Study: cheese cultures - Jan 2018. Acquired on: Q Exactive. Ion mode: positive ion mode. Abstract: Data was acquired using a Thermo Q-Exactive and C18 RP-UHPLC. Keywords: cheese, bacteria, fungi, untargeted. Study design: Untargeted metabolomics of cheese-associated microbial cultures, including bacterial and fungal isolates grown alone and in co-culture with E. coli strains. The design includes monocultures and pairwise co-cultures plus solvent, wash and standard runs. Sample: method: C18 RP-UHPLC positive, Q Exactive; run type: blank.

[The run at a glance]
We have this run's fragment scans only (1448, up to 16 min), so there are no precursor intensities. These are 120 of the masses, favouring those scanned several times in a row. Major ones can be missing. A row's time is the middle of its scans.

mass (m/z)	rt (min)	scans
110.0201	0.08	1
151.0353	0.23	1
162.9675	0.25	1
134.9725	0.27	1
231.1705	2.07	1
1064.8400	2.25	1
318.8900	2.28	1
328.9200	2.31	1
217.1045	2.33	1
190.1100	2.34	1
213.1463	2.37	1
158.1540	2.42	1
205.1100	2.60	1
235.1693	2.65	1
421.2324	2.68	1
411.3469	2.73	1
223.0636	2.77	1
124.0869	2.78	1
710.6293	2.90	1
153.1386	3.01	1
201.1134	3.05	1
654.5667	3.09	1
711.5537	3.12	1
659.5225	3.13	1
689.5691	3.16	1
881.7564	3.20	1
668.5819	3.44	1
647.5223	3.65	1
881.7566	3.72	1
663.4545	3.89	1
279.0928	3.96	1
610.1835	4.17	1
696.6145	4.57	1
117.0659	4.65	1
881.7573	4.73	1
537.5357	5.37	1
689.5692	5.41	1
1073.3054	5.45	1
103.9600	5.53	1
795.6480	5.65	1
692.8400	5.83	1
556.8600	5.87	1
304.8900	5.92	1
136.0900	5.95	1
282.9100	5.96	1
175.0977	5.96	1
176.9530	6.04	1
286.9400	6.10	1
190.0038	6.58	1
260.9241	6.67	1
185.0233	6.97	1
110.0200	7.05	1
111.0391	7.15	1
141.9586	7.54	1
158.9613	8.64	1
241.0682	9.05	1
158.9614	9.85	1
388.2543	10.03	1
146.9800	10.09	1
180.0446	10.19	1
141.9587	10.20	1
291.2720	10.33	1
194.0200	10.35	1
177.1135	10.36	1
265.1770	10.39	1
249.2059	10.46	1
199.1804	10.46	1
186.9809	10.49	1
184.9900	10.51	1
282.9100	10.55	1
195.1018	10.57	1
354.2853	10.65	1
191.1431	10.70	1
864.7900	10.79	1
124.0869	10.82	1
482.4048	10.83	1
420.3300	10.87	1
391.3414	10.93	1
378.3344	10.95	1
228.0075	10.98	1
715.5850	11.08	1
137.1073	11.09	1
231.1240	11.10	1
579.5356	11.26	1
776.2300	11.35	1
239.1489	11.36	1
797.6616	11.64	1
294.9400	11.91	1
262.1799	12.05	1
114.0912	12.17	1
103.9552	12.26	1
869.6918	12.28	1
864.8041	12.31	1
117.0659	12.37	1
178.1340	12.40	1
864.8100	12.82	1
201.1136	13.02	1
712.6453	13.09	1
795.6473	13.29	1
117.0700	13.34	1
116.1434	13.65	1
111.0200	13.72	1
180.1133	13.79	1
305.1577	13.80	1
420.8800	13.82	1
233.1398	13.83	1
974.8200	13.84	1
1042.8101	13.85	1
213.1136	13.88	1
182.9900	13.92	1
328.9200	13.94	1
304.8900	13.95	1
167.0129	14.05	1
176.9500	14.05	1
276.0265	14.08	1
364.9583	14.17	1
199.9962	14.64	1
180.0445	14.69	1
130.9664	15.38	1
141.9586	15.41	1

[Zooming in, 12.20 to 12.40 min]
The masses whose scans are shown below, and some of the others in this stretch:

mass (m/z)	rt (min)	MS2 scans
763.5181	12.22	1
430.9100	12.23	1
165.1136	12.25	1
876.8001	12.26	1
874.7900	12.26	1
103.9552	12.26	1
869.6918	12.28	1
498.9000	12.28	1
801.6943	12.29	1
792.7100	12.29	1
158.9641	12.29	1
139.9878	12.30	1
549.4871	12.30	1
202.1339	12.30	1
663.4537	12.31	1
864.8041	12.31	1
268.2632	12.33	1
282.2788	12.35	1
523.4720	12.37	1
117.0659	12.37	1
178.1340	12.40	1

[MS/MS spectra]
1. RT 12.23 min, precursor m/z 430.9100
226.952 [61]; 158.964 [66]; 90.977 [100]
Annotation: Likely salt cluster ion. Confidence 0.80.

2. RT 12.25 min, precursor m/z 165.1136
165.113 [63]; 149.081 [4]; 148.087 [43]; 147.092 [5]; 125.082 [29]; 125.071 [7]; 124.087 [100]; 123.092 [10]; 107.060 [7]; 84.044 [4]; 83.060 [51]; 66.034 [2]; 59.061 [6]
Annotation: Composition C8H13N4+; not identified further. Confidence 1.00.
Fragment ions:
- 165.113: C8H13N4+ precursor
- 148.087: C8H10N3+ loss of NH3
- 125.082: C5H9N4+ loss of C3H4
- 124.087: C6H10N3+ loss of C2H3N
- 123.092: C7H11N2+ loss of CH2N2
- 107.060: C6H7N2+ loss of C2H6N2
- 83.060: C4H7N2+ loss of C4H6N2
- 59.061: C2H7N2+

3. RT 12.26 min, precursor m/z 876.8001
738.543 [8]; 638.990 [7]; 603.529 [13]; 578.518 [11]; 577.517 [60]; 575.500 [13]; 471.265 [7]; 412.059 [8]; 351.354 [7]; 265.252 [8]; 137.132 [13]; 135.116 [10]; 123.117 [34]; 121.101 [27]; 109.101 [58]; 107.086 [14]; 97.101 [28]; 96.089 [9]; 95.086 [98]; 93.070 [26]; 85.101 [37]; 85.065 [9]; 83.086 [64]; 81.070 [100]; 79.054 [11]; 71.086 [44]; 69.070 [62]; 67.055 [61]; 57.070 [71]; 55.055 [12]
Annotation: Ion formula probably C55H106NO6+.
Fragment ions:
- 577.517: C37H69O4+
- 265.252: C18H33O+
- 137.132: C10H17+
- 135.116: C10H15+
- 123.117: C9H15+
- 121.101: C9H13+
- 109.101: C8H13+
- 107.086: C8H11+
- 97.101: C7H13+
- 95.086: C7H11+
- 93.070: C7H9+
- 85.101: C6H13+
- 85.065: C5H9O+
- 83.086: C6H11+
- 81.070: C6H9+
- 79.054: C6H7+
- 71.086: C5H11+
- 69.070: C5H9+
- 67.055: C5H7+
- 57.070: C4H9+
- 55.055: C4H7+

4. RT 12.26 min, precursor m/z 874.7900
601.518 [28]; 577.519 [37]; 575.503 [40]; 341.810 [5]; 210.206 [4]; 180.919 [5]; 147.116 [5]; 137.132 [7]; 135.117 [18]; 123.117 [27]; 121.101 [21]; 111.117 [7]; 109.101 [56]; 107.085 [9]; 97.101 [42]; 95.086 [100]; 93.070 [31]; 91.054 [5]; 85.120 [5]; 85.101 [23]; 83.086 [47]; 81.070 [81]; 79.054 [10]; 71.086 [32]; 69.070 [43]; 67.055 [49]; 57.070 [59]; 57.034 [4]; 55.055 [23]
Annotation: triacylglycerol; TG 52:3; C55H100O6; [M+NH4]+.
Fragment ions:
- 601.518: C39H69O4+
- 577.519: C37H69O4+
- 575.503: C37H67O4+
- 137.132: C10H17+
- 135.117: C10H15+
- 123.117: C9H15+
- 121.101: C9H13+
- 111.117: C8H15+
- 109.101: C8H13+
- 107.085: C8H11+
- 97.101: C7H13+
- 95.086: C7H11+
- 93.070: C7H9+
- 91.054: C7H7+
- 85.101: C6H13+
- 83.086: C6H11+
- 81.070: C6H9+
- 79.054: C6H7+
- 71.086: C5H11+
- 69.070: C5H9+
- 67.055: C5H7+
- 57.070: C4H9+
- 55.055: C4H7+

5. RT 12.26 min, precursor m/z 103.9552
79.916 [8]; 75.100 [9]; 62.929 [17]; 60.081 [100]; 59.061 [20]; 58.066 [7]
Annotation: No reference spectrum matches. Formula: undetermined.

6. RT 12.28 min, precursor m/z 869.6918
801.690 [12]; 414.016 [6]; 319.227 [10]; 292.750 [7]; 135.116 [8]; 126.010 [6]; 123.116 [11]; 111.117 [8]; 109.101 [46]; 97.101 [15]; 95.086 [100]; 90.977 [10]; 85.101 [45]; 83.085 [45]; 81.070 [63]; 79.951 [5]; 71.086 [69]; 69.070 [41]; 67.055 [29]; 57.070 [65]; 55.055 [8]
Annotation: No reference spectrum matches. Formula: undetermined. By mass alone: 135.116 C10H15+, 123.116 C9H15+, 111.117 C8H15+, 109.101 C8H13+, 97.101 C7H13+, 95.086 C7H11+, 85.101 C6H13+, 83.085 C6H11+, 81.070 C6H9+, 71.086 C5H11+, 69.070 C5H9+, 67.055 C5H7+, 57.070 C4H9+, 55.055 C4H7+.

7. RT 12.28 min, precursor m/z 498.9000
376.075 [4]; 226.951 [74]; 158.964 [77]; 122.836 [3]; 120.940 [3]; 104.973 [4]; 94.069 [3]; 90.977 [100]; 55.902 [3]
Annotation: Likely salt cluster ion. Confidence 0.96.

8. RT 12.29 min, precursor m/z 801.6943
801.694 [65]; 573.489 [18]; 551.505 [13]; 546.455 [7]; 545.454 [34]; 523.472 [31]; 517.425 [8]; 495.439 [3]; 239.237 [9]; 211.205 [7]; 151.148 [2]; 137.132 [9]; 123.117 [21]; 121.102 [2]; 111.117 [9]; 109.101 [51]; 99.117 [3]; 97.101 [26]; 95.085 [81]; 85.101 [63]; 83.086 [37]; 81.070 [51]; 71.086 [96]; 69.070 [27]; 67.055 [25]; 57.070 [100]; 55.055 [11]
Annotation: Ion formula probably C49H94NaO6+.
Fragment ions:
- 801.694: C49H94NaO6+ precursor
- 551.505: C35H67O4+
- 545.454: C33H62NaO4+
- 523.472: C33H63O4+
- 517.425: C31H58NaO4+
- 239.237: C16H31O+
- 211.205: C14H27O+
- 137.132: C10H17+
- 123.117: C9H15+
- 111.117: C8H15+
- 109.101: C8H13+
- 97.101: C7H13+
- 95.085: C7H11+
- 85.101: C6H13+
- 83.086: C6H11+
- 81.070: C6H9+
- 71.086: C5H11+
- 69.070: C5H9+
- 67.055: C5H7+
- 57.070: C4H9+
- 55.055: C4H7+

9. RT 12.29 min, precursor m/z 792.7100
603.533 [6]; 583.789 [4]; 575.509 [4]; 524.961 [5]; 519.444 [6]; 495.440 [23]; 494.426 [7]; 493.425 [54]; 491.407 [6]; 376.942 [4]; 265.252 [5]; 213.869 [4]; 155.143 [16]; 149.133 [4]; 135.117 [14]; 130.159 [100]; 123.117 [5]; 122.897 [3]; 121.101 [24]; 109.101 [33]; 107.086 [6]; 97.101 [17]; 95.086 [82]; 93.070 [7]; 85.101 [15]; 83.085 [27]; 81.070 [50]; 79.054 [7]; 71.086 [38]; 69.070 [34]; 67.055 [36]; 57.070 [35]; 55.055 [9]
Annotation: Composition C49H94NO6+; not identified further. Confidence 0.99. Likely class: Glycerolipids.
Fragment ions:
- 603.533: C39H71O4+
- 495.440: C31H59O4+
- 493.425: C31H57O4+
- 491.407: C31H55O4+
- 265.252: C18H33O+
- 155.143: C10H19O+
- 149.133: C11H17+
- 135.117: C10H15+
- 123.117: C9H15+
- 121.101: C9H13+
- 109.101: C8H13+
- 107.086: C8H11+
- 97.101: C7H13+
- 95.086: C7H11+
- 93.070: C7H9+
- 85.101: C6H13+
- 83.085: C6H11+
- 81.070: C6H9+
- 79.054: C6H7+
- 71.086: C5H11+
- 69.070: C5H9+
- 67.055: C5H7+
- 57.070: C4H9+
- 55.055: C4H7+

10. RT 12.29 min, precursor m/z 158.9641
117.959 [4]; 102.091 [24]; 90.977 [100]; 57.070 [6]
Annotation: Likely salt cluster ion. Confidence 0.80.

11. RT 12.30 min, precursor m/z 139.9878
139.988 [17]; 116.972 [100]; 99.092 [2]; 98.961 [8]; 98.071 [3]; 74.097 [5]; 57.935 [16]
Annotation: Probably not a sample metabolite as such: nickel adduct ion, NiC4H6N2+. Confidence 0.60.

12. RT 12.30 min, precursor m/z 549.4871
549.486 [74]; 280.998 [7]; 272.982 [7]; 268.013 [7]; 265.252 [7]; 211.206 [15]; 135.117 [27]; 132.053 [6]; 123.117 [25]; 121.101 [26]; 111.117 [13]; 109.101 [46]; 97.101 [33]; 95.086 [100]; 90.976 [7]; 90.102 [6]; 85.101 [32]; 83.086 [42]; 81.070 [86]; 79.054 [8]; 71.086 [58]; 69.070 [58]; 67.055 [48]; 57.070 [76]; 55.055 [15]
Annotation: Ion C35H65O4+, likely [M+H-H2O]+ of C35H66O5; structure open. Confidence 0.95. Likely class: Glycerolipids.
Fragment ions:
- 549.486: C35H65O4+ precursor
- 265.252: C18H33O+
- 211.206: C14H27O+
- 135.117: C10H15+
- 123.117: C9H15+
- 121.101: C9H13+
- 111.117: C8H15+
- 109.101: C8H13+
- 97.101: C7H13+
- 95.086: C7H11+
- 85.101: C6H13+
- 83.086: C6H11+
- 81.070: C6H9+
- 79.054: C6H7+
- 71.086: C5H11+
- 69.070: C5H9+
- 67.055: C5H7+
- 57.070: C4H9+
- 55.055: C4H7+

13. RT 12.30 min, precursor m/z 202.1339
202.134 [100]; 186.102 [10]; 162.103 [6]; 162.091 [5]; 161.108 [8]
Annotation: Composition C12H16N3+; not identified further. Confidence 0.99.
Fragment ions:
- 202.134: C12H16N3+ precursor
- 186.102: C11H12N3+ loss of CH4
- 162.103: C9H12N3+ loss of C3H4
- 161.108: C10H13N2+ loss of C2H3N

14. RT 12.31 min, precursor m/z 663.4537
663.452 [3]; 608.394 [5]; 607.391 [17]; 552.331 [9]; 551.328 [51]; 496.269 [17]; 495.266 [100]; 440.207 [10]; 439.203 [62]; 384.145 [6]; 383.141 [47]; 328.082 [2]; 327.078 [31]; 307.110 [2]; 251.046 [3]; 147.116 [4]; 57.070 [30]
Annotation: Putatively Tris(2,4-di-tert-butylphenyl)phosphate (C42H63O4P, [M+H]+): CC(C)(C)c1ccc(OP(=O)(Oc2ccc(C(C)(C)C)cc2C(C)(C)C)Oc2ccc(C(C)(C)C)cc2C(C)(C)C)c(C(C)(C)C)c1. Compound class: Organic phosphoric acids and derivatives.
Fragment ions:
- 663.452: C42H64O4P+ precursor
- 607.391: C38H56O4P+ loss of C4H8
- 551.328: C34H48O4P+
- 495.266: C30H40O4P+
- 439.203: C26H32O4P+
- 383.141: C22H24O4P+
- 327.078: C18H16O4P+

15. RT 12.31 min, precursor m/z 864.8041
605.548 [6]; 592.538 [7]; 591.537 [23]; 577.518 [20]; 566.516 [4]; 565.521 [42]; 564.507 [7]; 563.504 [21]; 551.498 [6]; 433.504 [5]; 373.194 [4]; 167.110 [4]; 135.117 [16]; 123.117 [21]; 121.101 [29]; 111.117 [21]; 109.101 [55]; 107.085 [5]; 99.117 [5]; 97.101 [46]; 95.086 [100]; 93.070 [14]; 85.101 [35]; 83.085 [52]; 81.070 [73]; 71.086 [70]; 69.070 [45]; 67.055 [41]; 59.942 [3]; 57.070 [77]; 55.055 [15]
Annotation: Lipid: TG 51:1 (C54H102O6, [M+NH4]+).
Fragment ions:
- 605.548: C39H73O4+
- 591.537: C38H71O4+
- 577.518: C37H69O4+
- 566.516: C35H68NO4+
- 565.521: C36H69O4+
- 563.504: C36H67O4+
- 135.117: C10H15+
- 123.117: C9H15+
- 121.101: C9H13+
- 111.117: C8H15+
- 109.101: C8H13+
- 107.085: C8H11+
- 99.117: C7H15+
- 97.101: C7H13+
- 95.086: C7H11+
- 93.070: C7H9+
- 85.101: C6H13+
- 83.085: C6H11+
- 81.070: C6H9+
- 71.086: C5H11+
- 69.070: C5H9+
- 67.055: C5H7+
- 57.070: C4H9+
- 55.055: C4H7+

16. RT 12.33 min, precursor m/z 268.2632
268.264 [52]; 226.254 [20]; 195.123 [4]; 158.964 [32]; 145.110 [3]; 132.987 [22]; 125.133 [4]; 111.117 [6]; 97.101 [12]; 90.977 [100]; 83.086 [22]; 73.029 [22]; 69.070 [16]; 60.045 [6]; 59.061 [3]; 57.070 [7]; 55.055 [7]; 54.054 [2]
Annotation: Ion formula probably C17H34NO+. The call may need more than this one scan. Some main peaks are unassigned, so the spectrum may be mixed.

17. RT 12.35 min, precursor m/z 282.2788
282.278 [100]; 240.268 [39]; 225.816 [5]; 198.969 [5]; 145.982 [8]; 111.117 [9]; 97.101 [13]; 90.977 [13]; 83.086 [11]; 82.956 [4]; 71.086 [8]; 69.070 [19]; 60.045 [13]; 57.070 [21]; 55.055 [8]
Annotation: Composition C18H36NO+; not identified further. Confidence 1.00.
Fragment ions:
- 282.278: C18H36NO+ precursor
- 240.268: C16H34N+ loss of C2H2O
- 111.117: C8H15+
- 97.101: C7H13+
- 83.086: C6H11+
- 71.086: C5H11+
- 69.070: C5H9+
- 60.045: C2H6NO+
- 57.070: C4H9+
- 55.055: C4H7+
Ranked candidates:
- CCCCCCC=CCCCCCCCCNC(C)=O as [M+H]+ (in silico): 13%
- N-[(2S,3R)-3-hydroxyhexadecan-2-yl]acetamide, CCCCCCCCCCCCCC(O)C(C)NC(C)=O as [M+H-H2O]+: 8%
- none of these: 79%

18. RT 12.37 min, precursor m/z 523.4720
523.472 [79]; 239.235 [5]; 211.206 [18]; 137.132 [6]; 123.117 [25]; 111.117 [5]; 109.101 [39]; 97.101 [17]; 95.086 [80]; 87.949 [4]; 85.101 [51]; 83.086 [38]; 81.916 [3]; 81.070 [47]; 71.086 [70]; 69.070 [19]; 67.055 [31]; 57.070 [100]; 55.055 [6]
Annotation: Ion C33H63O4+, likely [M+H-H2O]+ of C33H64O5; structure open. Confidence 0.94. Likely class: Glycerolipids.
Fragment ions:
- 523.472: C33H63O4+ precursor
- 211.206: C14H27O+
- 137.132: C10H17+
- 123.117: C9H15+
- 111.117: C8H15+
- 109.101: C8H13+
- 97.101: C7H13+
- 95.086: C7H11+
- 85.101: C6H13+
- 83.086: C6H11+
- 81.070: C6H9+
- 71.086: C5H11+
- 69.070: C5H9+
- 67.055: C5H7+
- 57.070: C4H9+
- 55.055: C4H7+

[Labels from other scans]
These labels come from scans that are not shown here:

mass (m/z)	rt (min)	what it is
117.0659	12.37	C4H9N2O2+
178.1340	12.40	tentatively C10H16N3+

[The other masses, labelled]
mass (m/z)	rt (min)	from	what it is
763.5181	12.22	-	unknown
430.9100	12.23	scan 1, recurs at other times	probably a salt cluster ion (perhaps background, or a peak's tail)
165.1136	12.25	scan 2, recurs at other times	C8H13N4+ (perhaps background, or a peak's tail)
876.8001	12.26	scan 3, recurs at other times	tentatively C55H106NO6+ (perhaps background, or a peak's tail)
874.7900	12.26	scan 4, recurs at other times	TG 52:3, C55H100O6 [M+NH4]+ (perhaps background, or a peak's tail)
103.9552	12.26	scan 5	unknown
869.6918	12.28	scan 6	unknown
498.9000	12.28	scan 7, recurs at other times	probably a salt cluster ion (perhaps background, or a peak's tail)
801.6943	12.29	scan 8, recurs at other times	tentatively C49H94NaO6+ (perhaps background, or a peak's tail)
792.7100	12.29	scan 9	C49H94NO6+
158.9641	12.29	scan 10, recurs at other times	probably a salt cluster ion (perhaps background, or a peak's tail)
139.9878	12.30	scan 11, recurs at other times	probably a nickel adduct ion (perhaps background, or a peak's tail)
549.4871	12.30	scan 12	probably C35H66O5 [M+H-H2O]+
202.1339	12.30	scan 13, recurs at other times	C12H16N3+ (perhaps background, or a peak's tail)
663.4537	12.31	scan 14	putatively Tris(2,4-di-tert-butylphenyl)phosphate, C42H63O4P [M+H]+, usually a lab contaminant
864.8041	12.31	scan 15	TG 51:1, C54H102O6 [M+NH4]+
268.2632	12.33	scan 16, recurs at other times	tentatively C17H34NO+ (the spectrum may be mixed) (perhaps background, or a peak's tail)
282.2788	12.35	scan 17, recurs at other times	C18H36NO+ (perhaps background, or a peak's tail)
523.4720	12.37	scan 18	probably C33H64O5 [M+H-H2O]+